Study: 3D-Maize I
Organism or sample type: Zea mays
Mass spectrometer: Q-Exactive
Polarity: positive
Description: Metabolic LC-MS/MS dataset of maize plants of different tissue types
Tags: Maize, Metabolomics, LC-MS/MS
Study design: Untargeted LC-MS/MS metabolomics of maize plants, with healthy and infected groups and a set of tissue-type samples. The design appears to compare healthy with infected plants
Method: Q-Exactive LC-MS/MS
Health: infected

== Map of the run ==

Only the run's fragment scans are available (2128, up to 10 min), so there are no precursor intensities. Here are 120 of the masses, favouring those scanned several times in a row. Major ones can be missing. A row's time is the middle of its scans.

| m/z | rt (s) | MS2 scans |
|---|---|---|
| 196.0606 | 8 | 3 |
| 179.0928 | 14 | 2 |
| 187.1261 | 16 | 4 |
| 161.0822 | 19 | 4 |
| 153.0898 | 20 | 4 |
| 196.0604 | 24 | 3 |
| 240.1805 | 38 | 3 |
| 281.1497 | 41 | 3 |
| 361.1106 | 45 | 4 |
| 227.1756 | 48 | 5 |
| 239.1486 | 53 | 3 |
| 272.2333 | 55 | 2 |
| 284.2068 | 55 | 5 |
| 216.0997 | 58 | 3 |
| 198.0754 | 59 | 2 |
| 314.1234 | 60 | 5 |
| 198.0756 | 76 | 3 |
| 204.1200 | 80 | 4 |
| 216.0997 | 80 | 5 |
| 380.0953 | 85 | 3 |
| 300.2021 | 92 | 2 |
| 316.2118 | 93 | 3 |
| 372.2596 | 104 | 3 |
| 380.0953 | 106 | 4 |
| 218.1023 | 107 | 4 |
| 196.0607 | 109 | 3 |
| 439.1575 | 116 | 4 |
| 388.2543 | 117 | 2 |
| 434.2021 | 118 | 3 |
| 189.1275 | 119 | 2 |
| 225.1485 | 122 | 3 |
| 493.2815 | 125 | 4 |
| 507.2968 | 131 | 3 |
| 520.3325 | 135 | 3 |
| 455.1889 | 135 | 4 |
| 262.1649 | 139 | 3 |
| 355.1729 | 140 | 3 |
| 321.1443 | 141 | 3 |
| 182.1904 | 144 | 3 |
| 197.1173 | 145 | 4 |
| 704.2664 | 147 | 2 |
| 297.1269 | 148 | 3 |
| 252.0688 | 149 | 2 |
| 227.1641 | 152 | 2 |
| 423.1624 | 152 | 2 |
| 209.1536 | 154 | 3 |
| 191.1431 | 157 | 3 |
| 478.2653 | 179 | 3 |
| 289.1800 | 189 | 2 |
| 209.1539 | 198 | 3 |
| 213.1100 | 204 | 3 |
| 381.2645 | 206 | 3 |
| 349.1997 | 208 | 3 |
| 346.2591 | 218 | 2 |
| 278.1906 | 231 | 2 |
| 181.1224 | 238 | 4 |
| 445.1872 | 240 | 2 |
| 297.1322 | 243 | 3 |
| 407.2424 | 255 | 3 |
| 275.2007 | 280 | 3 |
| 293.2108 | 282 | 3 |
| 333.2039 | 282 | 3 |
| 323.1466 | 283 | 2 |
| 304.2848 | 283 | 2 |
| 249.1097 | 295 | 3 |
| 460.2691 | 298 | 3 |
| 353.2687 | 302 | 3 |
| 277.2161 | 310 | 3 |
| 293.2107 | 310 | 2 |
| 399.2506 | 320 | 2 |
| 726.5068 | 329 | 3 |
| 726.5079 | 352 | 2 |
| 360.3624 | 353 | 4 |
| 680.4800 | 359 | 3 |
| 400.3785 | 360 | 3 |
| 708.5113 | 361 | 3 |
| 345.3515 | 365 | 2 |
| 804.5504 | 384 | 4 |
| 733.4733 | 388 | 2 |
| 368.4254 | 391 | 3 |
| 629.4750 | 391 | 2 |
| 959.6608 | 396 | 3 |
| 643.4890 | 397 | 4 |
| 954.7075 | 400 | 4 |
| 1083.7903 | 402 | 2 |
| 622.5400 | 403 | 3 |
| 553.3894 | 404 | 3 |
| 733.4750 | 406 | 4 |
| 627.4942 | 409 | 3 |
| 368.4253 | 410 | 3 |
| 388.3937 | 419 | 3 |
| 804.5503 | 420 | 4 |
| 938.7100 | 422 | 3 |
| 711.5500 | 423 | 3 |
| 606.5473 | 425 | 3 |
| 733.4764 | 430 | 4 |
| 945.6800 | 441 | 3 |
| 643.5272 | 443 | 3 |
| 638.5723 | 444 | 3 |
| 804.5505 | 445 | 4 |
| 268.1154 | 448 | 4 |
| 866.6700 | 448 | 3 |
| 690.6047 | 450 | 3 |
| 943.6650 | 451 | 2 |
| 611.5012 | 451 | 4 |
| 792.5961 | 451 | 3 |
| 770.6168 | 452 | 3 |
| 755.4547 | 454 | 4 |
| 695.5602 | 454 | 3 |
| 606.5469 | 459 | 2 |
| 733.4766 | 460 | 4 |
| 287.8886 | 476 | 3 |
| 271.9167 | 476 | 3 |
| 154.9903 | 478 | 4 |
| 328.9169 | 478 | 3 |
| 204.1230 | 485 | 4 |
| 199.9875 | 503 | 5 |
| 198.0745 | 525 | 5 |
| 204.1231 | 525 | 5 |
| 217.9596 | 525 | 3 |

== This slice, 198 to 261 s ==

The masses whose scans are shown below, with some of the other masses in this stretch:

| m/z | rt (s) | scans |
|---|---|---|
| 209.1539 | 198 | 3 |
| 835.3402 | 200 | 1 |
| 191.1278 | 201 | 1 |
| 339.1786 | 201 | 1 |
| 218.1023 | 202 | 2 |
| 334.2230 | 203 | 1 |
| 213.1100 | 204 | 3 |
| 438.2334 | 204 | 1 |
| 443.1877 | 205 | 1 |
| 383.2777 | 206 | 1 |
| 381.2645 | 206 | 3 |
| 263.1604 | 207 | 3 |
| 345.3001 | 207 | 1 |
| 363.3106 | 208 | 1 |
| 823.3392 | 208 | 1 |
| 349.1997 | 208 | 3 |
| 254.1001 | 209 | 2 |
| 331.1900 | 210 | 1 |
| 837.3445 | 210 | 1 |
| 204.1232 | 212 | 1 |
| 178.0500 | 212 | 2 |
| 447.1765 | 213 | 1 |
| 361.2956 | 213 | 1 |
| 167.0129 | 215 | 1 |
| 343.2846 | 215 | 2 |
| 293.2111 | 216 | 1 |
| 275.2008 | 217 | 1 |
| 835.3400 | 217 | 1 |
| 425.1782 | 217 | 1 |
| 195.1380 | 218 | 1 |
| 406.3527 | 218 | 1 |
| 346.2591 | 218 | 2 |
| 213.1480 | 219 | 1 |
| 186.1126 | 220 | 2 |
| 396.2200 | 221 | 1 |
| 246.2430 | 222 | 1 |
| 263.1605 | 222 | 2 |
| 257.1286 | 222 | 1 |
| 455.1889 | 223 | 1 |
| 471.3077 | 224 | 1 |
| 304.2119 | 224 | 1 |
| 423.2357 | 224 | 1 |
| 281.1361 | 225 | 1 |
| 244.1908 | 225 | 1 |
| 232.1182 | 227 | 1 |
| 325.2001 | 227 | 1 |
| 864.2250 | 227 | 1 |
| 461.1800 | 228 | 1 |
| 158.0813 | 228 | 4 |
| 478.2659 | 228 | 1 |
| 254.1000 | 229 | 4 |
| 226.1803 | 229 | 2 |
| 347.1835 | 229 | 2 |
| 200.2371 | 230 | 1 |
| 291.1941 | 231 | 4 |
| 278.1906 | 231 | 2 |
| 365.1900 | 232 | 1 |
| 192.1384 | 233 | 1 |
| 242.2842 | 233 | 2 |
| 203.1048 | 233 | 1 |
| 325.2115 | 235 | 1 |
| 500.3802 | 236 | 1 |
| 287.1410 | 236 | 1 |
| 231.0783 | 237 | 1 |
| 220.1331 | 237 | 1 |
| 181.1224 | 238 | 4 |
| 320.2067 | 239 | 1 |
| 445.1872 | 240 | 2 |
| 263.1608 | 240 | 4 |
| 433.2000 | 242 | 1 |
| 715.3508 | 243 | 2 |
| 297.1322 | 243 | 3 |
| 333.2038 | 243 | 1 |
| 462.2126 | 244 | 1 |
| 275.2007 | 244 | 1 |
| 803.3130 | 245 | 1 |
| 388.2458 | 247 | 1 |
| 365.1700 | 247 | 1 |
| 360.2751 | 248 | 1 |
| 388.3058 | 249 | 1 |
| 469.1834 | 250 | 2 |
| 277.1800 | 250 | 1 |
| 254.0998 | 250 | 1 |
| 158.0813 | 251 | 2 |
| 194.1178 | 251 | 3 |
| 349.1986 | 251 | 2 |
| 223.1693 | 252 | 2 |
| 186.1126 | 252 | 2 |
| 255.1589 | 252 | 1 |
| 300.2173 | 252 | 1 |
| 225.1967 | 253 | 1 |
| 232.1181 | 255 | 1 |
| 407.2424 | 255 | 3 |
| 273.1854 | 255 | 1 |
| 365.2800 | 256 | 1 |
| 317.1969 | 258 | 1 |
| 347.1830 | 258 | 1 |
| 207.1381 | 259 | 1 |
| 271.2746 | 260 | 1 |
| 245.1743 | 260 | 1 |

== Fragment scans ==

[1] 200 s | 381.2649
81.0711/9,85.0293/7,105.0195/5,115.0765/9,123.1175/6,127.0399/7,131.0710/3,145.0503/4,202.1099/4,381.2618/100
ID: By mass alone: 131.0710 C6H11O3+, 127.0399 C6H7O3+, 123.1175 C9H15+, 115.0765 C6H11O2+, 85.0293 C4H5O2+.

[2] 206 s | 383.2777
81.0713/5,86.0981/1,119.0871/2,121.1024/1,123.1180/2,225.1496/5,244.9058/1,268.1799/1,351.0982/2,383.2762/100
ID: By mass alone: 123.1180 C9H15+, 121.1024 C9H13+.

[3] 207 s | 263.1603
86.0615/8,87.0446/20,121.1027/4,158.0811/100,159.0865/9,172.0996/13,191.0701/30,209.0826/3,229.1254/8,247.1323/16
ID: Tentative composition C11H23N2O5+. This scan alone may not settle the call.
Fragment ions:
- 87.0446: C4H7O2+ (C7H16N2O3 lost)
- 158.0811: C7H12NO3+ (C4H11NO2 lost)
- 172.0996: C11H12N2+•

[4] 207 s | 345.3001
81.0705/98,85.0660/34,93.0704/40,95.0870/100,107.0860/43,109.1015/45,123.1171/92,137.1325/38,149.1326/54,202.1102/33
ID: Composition C20H41O4+; not identified further.
Fragment ions:
- 81.0705: C6H9+
- 85.0660: C5H9O+
- 93.0704: C7H9+
- 107.0860: C8H11+
- 109.1015: C8H13+
- 123.1171: C9H15+
- 137.1325: C10H17+
- 149.1326: C11H17+

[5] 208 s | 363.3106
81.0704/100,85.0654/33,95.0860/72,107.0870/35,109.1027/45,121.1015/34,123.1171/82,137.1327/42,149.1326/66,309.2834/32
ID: Ion C20H43O5+, likely [M+H]+ of C20H42O5; structure open.
Fragment ions:
- 81.0704: C6H9+
- 85.0654: C5H9O+
- 95.0860: C7H11+
- 121.1015: C9H13+
- 123.1171: C9H15+
- 137.1327: C10H17+
- 149.1326: C11H17+

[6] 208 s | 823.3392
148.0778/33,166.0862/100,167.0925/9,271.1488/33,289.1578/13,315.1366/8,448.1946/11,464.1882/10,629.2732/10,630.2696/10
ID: Tentative composition C41H51N4O14+.
Fragment ions:
- 166.0862: C9H12NO2+
- 271.1488: C21H19+
- 289.1578: C19H19N3+•
- 315.1366: C17H19N2O4+

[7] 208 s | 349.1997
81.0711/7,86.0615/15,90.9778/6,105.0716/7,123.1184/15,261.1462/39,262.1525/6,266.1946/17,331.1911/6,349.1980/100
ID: Precursor loses H2O to 331.1911.

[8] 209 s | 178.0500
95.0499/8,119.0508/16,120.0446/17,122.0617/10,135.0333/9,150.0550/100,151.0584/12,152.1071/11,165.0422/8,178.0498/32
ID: Ion C9H8NO3+, likely [M+H]+ of C9H7NO3; structure open.
Fragment ions:
- 95.0499: C6H7O+ (C3HNO2 lost)
- 120.0446: C7H6NO+ (C2H2O2 lost)
- 150.0550: C8H8NO2+ (CO lost)
- 178.0498: C9H8NO3+ (precursor)

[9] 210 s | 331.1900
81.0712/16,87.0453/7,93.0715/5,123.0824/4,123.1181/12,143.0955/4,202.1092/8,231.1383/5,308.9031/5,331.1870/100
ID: By mass alone: 123.1181 C9H15+.

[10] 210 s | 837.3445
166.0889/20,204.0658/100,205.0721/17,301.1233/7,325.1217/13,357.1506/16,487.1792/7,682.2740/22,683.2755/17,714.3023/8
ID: Tentative composition C42H51N4O14+. What was isolated is the M+2 isotope of that ion.

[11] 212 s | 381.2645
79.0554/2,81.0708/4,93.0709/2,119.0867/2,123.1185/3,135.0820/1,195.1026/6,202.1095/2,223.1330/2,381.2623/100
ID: Ion C22H37O5+, likely [M+H]+ of C22H36O5; structure open. This scan alone may not settle the call.
Possible structures for C22H36O5 [M+H]+ (probability):
- Limaprost, CCCCC(C)CC(O)C=CC1C(O)CC(=O)C1CCCCC=CC(=O)O, p=0.24
- Prostalene, CCCCCC(C)(O)C=CC1C(O)CC(O)C1CC=C=CCCC(=O)OC, p=0.03
- other, p=0.73
Fragment ions:
- 79.0554: C6H7+
- 81.0708: C6H9+
- 93.0709: C7H9+
- 119.0867: C9H11+
- 195.1026: C11H15O3+ (C11H22O2 lost)
- 223.1330: C13H19O3+ (C9H18O2 lost)
- 381.2623: C22H37O5+ (precursor)

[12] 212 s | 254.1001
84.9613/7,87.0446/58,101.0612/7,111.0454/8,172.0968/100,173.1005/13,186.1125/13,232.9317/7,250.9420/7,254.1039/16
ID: Tentatively 2-[acetyl(2-acetyloxyethyl)amino]ethyl acetate, CC(=O)OCCN(CCOC(C)=O)C(C)=O (C10H17NO5, [M+Na]+).
Possible structures for C10H17NO5 [M+Na]+ (probability):
- 2-[acetyl(2-acetyloxyethyl)amino]ethyl acetate, CC(=O)OCCN(CCOC(C)=O)C(C)=O, p=0.61
- other, p=0.39
Fragment ions:
- 87.0446: C4H7O2+ (C6H10NNaO3 lost)
- 172.0968: C8H14NO3+ (C2H3NaO2 lost)
- 186.1125: C9H16NO3+ (CHNaO2 lost)

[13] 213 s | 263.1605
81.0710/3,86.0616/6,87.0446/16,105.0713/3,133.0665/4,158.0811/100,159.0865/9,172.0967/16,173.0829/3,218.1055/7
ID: Tentative composition C11H23N2O5+. This scan alone may not settle the call.
Fragment ions:
- 87.0446: C4H7O2+ (C7H16N2O3 lost)
- 158.0811: C7H12NO3+ (C4H11NO2 lost)
- 172.0967: C8H14NO3+ (C3H9NO2 lost)

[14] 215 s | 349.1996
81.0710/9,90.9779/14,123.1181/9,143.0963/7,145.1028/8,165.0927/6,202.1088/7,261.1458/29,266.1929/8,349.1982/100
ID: No confident match or formula.

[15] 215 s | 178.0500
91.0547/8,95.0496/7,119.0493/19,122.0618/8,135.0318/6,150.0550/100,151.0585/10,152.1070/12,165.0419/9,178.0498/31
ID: Ion C9H8NO3+, likely [M+H]+ of C9H7NO3; structure open.
Fragment ions:
- 91.0547: C7H7+ (C2HNO3 lost)
- 95.0496: C6H7O+ (C3HNO2 lost)
- 119.0493: C8H7O+ (CHNO2 lost)
- 150.0550: C8H8NO2+ (CO lost)
- 178.0498: C9H8NO3+ (precursor)

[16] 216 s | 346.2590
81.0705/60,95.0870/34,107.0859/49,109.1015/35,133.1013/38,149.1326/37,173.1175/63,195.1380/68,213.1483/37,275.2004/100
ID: Ion C18H36NO5+, likely [M+NH4]+ of C18H32O5; structure open. Class: Fatty Acyls.
Fragment ions:
- 81.0705: C6H9+
- 107.0859: C8H11+
- 109.1015: C8H13+
- 133.1013: C10H13+
- 149.1326: C11H17+
- 173.1175: C9H17O3+ (C9H19NO2 lost)
- 213.1483: C12H21O3+ (C6H15NO2 lost)
- 275.2004: C18H27O2+

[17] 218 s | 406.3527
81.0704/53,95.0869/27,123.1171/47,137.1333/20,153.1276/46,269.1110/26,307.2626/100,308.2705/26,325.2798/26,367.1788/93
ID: Tentative composition C22H48NO5+.
Possible structures for C22H47NO5 [M+H]+ (probability):
- 2-amino-12,16-dimethylicosane-3,5,10,14,15-pentol, CCCCC(C)C(O)C(O)CC(C)CC(O)CCCCC(O)CC(O)C(C)N, p=0.21
- other, p=0.79
Fragment ions:
- 81.0704: C6H9+
- 123.1171: C9H15+
- 137.1333: C10H17+
- 153.1276: C10H17O+
- 307.2626: C20H35O2+

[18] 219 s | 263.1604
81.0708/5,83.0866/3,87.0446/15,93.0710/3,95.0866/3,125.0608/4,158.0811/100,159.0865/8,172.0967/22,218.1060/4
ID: Tentative composition C11H23N2O5+.
Possible structures (probability):
- NCCOCCOCCNC(=O)CCCC(=O)O as [M+H]+, p=0.06
- 2-(butanoylamino)-5-ethoxy-5-oxopentanoic acid, CCCC(=O)NC(CCC(=O)OCC)C(=O)O as [M+NH4]+, p=0.06
- other, p=0.88
Fragment ions:
- 81.0708: C6H9+ (C5H14N2O5 lost)
- 87.0446: C4H7O2+ (C7H16N2O3 lost)
- 158.0811: C7H12NO3+ (C4H11NO2 lost)
- 172.0967: C8H14NO3+ (C3H9NO2 lost)

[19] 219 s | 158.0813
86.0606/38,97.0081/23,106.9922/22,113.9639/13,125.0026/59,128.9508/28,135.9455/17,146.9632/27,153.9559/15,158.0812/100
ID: Composition C7H12NO3+; not identified further. This ion alone may not settle the call. Much of the strong signal is not assigned to this ion.

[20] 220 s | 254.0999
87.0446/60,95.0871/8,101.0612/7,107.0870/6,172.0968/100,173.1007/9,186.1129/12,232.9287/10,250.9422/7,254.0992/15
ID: Tentatively 2-[acetyl(2-acetyloxyethyl)amino]ethyl acetate, CC(=O)OCCN(CCOC(C)=O)C(C)=O (C10H17NO5, [M+Na]+).
Possible structures for C10H17NO5 [M+Na]+ (probability):
- 2-[acetyl(2-acetyloxyethyl)amino]ethyl acetate, CC(=O)OCCN(CCOC(C)=O)C(C)=O, p=0.63
- other, p=0.37
Fragment ions:
- 87.0446: C4H7O2+ (C6H10NNaO3 lost)
- 172.0968: C8H14NO3+ (C2H3NaO2 lost)
- 186.1129: C9H16NO3+ (CHNaO2 lost)
- 254.0992: C10H17NNaO5+ (precursor)

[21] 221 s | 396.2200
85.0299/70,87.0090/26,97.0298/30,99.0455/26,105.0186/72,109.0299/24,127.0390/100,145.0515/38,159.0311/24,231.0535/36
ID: By mass alone: 105.0186 C3H5O4+.

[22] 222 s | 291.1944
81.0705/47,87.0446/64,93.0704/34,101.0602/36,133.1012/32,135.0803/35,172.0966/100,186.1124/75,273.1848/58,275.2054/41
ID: Precursor loses H2O to 273.1848. By mass alone: 133.1012 C10H13+, 101.0602 C5H9O2+, 93.0704 C7H9+, 87.0446 C4H7O2+, 81.0705 C6H9+.

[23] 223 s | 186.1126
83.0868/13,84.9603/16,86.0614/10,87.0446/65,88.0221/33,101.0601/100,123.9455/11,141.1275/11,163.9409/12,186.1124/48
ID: Tentative composition C9H16NO3+.
Fragment ions:
- 87.0446: C4H7O2+ (C5H9NO lost)
- 101.0601: C5H9O2+ (C4H7NO lost)
- 186.1124: C9H16NO3+ (precursor)

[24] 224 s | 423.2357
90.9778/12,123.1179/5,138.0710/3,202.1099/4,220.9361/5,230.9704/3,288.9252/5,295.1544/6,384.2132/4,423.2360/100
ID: By mass alone: 123.1179 C9H15+.

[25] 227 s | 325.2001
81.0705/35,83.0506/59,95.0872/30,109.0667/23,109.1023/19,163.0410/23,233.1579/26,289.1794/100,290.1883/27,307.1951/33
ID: Precursor loses 2 H2O to 289.1794. By mass alone: 109.1023 C8H13+, 81.0705 C6H9+.

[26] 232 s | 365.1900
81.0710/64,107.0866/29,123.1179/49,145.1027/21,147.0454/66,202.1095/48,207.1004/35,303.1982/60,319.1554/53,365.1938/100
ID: By mass alone: 123.1179 C9H15+, 107.0866 C8H11+.

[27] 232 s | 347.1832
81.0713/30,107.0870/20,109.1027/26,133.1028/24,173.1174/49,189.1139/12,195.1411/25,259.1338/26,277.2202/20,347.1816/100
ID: Unknown.

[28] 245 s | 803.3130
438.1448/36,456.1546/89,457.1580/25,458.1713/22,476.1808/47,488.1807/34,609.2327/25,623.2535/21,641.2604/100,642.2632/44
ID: Ion C41H47N4O13+, likely [M+H]+ of C41H46N4O13; structure open. Class: Tetrapyrroles and derivatives.
Fragment ions:
- 438.1448: C26H20N3O4+
- 458.1713: C26H24N3O5+
- 623.2535: C35H35N4O7+ (C6H12O6 lost)

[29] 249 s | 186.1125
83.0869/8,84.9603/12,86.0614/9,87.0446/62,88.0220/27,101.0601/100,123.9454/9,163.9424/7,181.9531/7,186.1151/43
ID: Tentative composition C9H16NO3+.
Fragment ions:
- 87.0446: C4H7O2+ (C5H9NO lost)
- 101.0601: C5H9O2+ (C4H7NO lost)
- 186.1151: C9H16NO3+ (precursor)

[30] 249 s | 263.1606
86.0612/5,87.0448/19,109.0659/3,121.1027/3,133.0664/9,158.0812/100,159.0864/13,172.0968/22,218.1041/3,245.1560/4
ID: Tentative composition C11H23N2O5+. This scan alone may not settle the call.
Fragment ions:
- 86.0612: C4H8NO+ (C7H15NO4 lost)
- 87.0448: C4H7O2+ (C7H16N2O3 lost)
- 158.0812: C7H12NO3+ (C4H11NO2 lost)
- 172.0968: C8H14NO3+ (C3H9NO2 lost)

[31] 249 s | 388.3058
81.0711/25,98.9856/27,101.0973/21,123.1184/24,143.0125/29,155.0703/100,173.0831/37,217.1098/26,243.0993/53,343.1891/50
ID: Tentative composition C21H42NO5+.

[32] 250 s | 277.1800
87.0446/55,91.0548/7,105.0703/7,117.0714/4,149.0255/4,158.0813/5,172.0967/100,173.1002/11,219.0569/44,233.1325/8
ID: Tentative composition C17H25O3+. The call may need more than this one scan. Much of the strong signal is not assigned to this ion.

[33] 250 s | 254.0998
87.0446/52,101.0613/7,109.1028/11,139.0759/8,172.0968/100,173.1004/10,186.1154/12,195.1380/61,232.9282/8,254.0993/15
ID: Ion C10H17NNaO5+, likely [M+Na]+ of C10H17NO5; structure open.
Possible structures for C10H17NO5 [M+Na]+ (probability):
- 2-[acetyl(2-acetyloxyethyl)amino]ethyl acetate, CC(=O)OCCN(CCOC(C)=O)C(C)=O, p=0.38
- other, p=0.62
Fragment ions:
- 87.0446: C4H7O2+ (C6H10NNaO3 lost)
- 139.0759: C8H11O2+ (C2H6NNaO3 lost)
- 172.0968: C8H14NO3+ (C2H3NaO2 lost)
- 254.0993: C10H17NNaO5+ (precursor)

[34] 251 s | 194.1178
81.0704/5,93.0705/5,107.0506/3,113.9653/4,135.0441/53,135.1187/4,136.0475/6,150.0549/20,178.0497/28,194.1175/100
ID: Ion C11H16NO2+, likely [M+H]+ of C11H15NO2; structure open. This scan alone may not settle the call.
Fragment ions:
- 81.0704: C6H9+ (C5H7NO2 lost)
- 93.0705: C7H9+ (C4H7NO2 lost)
- 135.0441: C8H7O2+ (C3H9N lost)
- 150.0549: C8H8NO2+ (C3H8 lost)
- 194.1175: C11H16NO2+ (precursor)

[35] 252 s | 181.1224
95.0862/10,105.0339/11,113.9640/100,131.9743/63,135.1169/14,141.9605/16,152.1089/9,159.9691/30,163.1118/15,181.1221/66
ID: Composition C11H17O2+; not identified further. This scan alone may not settle the call. Much of the strong signal is not assigned to this ion.

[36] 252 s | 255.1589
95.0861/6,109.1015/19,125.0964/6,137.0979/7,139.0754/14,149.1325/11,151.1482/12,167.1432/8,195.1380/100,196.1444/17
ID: Ion C14H23O4+, likely [M+H]+ of C14H22O4; structure open.
Fragment ions:
- 95.0861: C7H11+ (C7H12O4 lost)
- 109.1015: C8H13+ (C6H10O4 lost)
- 125.0964: C8H13O+ (C6H10O3 lost)
- 139.0754: C8H11O2+ (C6H12O2 lost)
- 149.1325: C11H17+ (C3H6O4 lost)
- 151.1482: C11H19+ (C3H4O4 lost)
- 167.1432: C11H19O+ (C3H4O3 lost)
- 195.1380: C12H19O2+ (C2H4O2 lost)

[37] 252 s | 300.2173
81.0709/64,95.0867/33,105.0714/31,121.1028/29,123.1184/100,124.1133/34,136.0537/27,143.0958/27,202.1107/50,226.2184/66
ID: Tentative composition C16H30NO4+. This scan alone may not settle the call.

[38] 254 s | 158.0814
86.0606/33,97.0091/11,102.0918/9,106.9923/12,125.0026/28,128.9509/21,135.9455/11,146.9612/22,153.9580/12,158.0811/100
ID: Composition C7H12NO3+; not identified further. This ion alone may not settle the call.

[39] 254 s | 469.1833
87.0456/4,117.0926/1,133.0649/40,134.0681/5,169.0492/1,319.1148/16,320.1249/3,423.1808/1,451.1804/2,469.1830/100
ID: Tentative composition C24H30NaO8+.
Fragment ions:
- 133.0649: C9H9O+
- 319.1148: C15H20NaO6+ (C9H10O2 lost)
- 469.1830: C24H30NaO8+ (precursor)

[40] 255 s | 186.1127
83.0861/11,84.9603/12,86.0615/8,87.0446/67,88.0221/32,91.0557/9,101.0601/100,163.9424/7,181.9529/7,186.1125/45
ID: Tentative composition C9H16NO3+.
Fragment ions:
- 83.0861: C6H11+ (C3H5NO3 lost)
- 87.0446: C4H7O2+ (C5H9NO lost)
- 101.0601: C5H9O2+ (C4H7NO lost)
- 186.1125: C9H16NO3+ (precursor)

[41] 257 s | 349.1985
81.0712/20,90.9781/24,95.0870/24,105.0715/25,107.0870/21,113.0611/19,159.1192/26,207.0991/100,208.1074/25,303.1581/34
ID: Precursor loses C2H6O to 303.1581.

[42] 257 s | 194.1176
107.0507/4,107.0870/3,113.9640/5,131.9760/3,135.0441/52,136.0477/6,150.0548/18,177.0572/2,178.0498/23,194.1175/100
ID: Ion C11H16NO2+, likely [M+H]+ of C11H15NO2; structure open.
Fragment ions:
- 135.0441: C8H7O2+ (C3H9N lost)
- 150.0548: C8H8NO2+ (C3H8 lost)
- 194.1175: C11H16NO2+ (precursor)

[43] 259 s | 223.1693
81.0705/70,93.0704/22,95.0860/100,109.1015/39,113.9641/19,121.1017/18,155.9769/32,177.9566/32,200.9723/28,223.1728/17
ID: Composition C14H23O2+; not identified further. This scan alone may not settle the call.
Fragment ions:
- 81.0705: C6H9+ (C8H14O2 lost)
- 93.0704: C7H9+ (C7H14O2 lost)
- 95.0860: C7H11+ (C7H12O2 lost)
- 109.1015: C8H13+ (C6H10O2 lost)
- 121.1017: C9H13+ (C5H10O2 lost)

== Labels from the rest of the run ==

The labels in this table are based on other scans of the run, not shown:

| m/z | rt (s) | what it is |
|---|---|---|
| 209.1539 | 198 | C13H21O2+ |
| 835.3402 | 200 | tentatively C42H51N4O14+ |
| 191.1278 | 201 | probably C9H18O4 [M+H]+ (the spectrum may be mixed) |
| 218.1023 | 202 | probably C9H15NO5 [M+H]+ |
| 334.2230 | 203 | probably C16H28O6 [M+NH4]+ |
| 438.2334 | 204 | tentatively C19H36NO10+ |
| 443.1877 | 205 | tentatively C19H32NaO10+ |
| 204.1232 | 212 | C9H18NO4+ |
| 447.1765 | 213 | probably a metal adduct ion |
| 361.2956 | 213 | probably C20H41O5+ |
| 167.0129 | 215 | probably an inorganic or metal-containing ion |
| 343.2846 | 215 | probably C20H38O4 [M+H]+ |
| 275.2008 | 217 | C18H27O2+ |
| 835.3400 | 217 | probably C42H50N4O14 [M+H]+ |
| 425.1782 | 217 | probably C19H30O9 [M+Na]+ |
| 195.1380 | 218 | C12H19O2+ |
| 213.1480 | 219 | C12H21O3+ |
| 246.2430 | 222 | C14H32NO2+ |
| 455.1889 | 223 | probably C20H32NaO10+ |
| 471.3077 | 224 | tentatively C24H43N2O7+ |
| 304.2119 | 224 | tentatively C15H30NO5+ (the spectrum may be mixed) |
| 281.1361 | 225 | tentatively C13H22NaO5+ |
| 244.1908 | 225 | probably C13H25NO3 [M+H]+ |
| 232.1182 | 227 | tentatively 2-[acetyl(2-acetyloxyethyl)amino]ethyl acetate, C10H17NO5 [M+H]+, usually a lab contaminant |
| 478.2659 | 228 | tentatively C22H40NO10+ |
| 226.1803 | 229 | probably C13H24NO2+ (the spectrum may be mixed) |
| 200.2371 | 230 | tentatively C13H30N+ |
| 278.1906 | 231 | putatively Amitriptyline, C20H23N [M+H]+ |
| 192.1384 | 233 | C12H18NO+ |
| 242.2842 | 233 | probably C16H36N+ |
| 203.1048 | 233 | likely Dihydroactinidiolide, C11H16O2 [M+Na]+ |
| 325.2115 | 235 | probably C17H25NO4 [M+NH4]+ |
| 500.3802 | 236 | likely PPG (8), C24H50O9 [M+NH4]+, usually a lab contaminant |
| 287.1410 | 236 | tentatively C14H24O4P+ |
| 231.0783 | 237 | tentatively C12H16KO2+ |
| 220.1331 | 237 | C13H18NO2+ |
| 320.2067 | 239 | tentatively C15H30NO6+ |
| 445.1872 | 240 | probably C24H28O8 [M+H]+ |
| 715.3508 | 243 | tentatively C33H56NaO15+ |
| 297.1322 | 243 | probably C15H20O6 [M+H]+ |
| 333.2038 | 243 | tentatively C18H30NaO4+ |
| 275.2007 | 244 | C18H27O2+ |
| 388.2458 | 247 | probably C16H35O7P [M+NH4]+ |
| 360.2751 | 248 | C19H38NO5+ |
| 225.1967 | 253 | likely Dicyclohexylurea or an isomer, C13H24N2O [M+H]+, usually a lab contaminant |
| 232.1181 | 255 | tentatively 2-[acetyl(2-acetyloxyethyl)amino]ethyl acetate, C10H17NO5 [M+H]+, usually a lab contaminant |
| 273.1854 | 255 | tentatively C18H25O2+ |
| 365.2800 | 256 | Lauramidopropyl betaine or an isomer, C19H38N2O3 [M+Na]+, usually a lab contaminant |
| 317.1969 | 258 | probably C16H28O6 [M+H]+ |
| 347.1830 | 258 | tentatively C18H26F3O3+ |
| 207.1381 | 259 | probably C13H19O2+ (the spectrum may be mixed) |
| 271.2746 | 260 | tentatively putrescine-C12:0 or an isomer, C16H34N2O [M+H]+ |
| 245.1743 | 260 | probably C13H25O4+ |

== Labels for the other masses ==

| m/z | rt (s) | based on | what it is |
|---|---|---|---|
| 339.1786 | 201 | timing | probably [M+Na]+ of the molecule that gives 334.2230 (C16H28O6) |
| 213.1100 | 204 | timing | probably [M+Na]+ of the molecule that gives 191.1278 (C9H18O4) |
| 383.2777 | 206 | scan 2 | unassigned |
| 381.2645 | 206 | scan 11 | probably C22H36O5 [M+H]+ |
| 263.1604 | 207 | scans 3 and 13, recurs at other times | tentatively C11H23N2O5+ (perhaps background, or a peak's tail) |
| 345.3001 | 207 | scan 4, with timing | probably [M+H-H2O]+ of the molecule that gives 363.3106 (C20H42O5) |
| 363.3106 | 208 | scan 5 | probably C20H42O5 [M+H]+ |
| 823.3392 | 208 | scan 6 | tentatively C41H51N4O14+ |
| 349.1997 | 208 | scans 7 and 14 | unassigned |
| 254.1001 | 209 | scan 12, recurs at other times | tentatively 2-[acetyl(2-acetyloxyethyl)amino]ethyl acetate, C10H17NO5 [M+Na]+, usually a lab contaminant (perhaps background, or a peak's tail) |
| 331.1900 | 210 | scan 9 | unassigned |
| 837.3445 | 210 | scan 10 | perhaps an isotope peak of C42H51N4O14+ |
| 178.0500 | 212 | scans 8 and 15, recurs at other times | probably C9H7NO3 [M+H]+ (perhaps background, or a peak's tail) |
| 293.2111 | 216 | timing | probably [M+H-2H2O]+ of the molecule that gives 346.2591 (C18H32O5) |
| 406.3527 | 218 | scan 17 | tentatively C22H48NO5+ |
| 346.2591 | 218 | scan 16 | probably C18H32O5 [M+NH4]+ |
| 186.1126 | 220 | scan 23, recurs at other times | tentatively C9H16NO3+ (perhaps background, or a peak's tail) |
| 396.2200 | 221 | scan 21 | unassigned |
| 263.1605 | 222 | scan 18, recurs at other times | tentatively C11H23N2O5+ (perhaps background, or a peak's tail) |
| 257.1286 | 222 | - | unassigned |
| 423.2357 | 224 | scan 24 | unassigned |
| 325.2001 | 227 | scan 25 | unassigned |
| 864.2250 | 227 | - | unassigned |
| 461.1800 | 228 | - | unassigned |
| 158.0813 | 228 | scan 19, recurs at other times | probably C7H12NO3+ (the spectrum may be mixed) (perhaps background, or a peak's tail) |
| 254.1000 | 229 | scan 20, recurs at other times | tentatively 2-[acetyl(2-acetyloxyethyl)amino]ethyl acetate, C10H17NO5 [M+Na]+, usually a lab contaminant (perhaps background, or a peak's tail) |
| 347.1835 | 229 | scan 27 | unassigned |
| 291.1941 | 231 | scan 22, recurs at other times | unassigned (perhaps background, or a peak's tail) |
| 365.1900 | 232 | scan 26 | unassigned |
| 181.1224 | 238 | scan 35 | probably C11H17O2+ (the spectrum may be mixed) |
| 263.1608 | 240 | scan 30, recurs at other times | tentatively C11H23N2O5+ (perhaps background, or a peak's tail) |
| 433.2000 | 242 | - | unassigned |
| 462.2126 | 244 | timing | probably [M+NH4]+ of the molecule that gives 445.1872 (C24H28O8) |
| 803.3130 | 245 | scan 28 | probably C41H46N4O13 [M+H]+ |
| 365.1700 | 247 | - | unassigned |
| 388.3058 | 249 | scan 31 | tentatively C21H42NO5+ |
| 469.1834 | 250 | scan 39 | tentatively C24H30NaO8+ |
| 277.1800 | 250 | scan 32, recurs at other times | tentatively C17H25O3+ (the spectrum may be mixed) (perhaps background, or a peak's tail) |
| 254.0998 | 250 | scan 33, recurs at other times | probably C10H17NO5 [M+Na]+ (perhaps background, or a peak's tail) |
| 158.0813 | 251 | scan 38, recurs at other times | probably C7H12NO3+ (perhaps background, or a peak's tail) |
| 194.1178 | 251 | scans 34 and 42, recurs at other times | probably C11H15NO2 [M+H]+ (perhaps background, or a peak's tail) |
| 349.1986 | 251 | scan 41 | unassigned |
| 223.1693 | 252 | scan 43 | probably C14H23O2+ |
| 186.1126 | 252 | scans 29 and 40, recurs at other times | tentatively C9H16NO3+ (perhaps background, or a peak's tail) |
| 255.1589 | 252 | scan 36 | probably C14H22O4 [M+H]+ |
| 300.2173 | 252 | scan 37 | tentatively C16H30NO4+ |
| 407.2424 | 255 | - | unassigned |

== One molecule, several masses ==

- At 201 s, 2 masses probably come from one molecule, C9H18O4: 191.1278 [M+H]+ and 213.1100 [M+Na]+.
- At 203 s, 2 masses probably come from one molecule, C16H28O6: 334.2230 [M+NH4]+ and 339.1786 [M+Na]+.
- At 208 s, 2 masses probably come from one molecule, C20H42O5: 363.3106 [M+H]+ and 345.3001 [M+H-H2O]+.
- At 218 s, 2 masses probably come from one molecule, C18H32O5: 346.2591 [M+NH4]+ and 293.2111 [M+H-2H2O]+.
- At 240 s, 2 masses probably come from one molecule, C24H28O8: 445.1872 [M+H]+ and 462.2126 [M+NH4]+.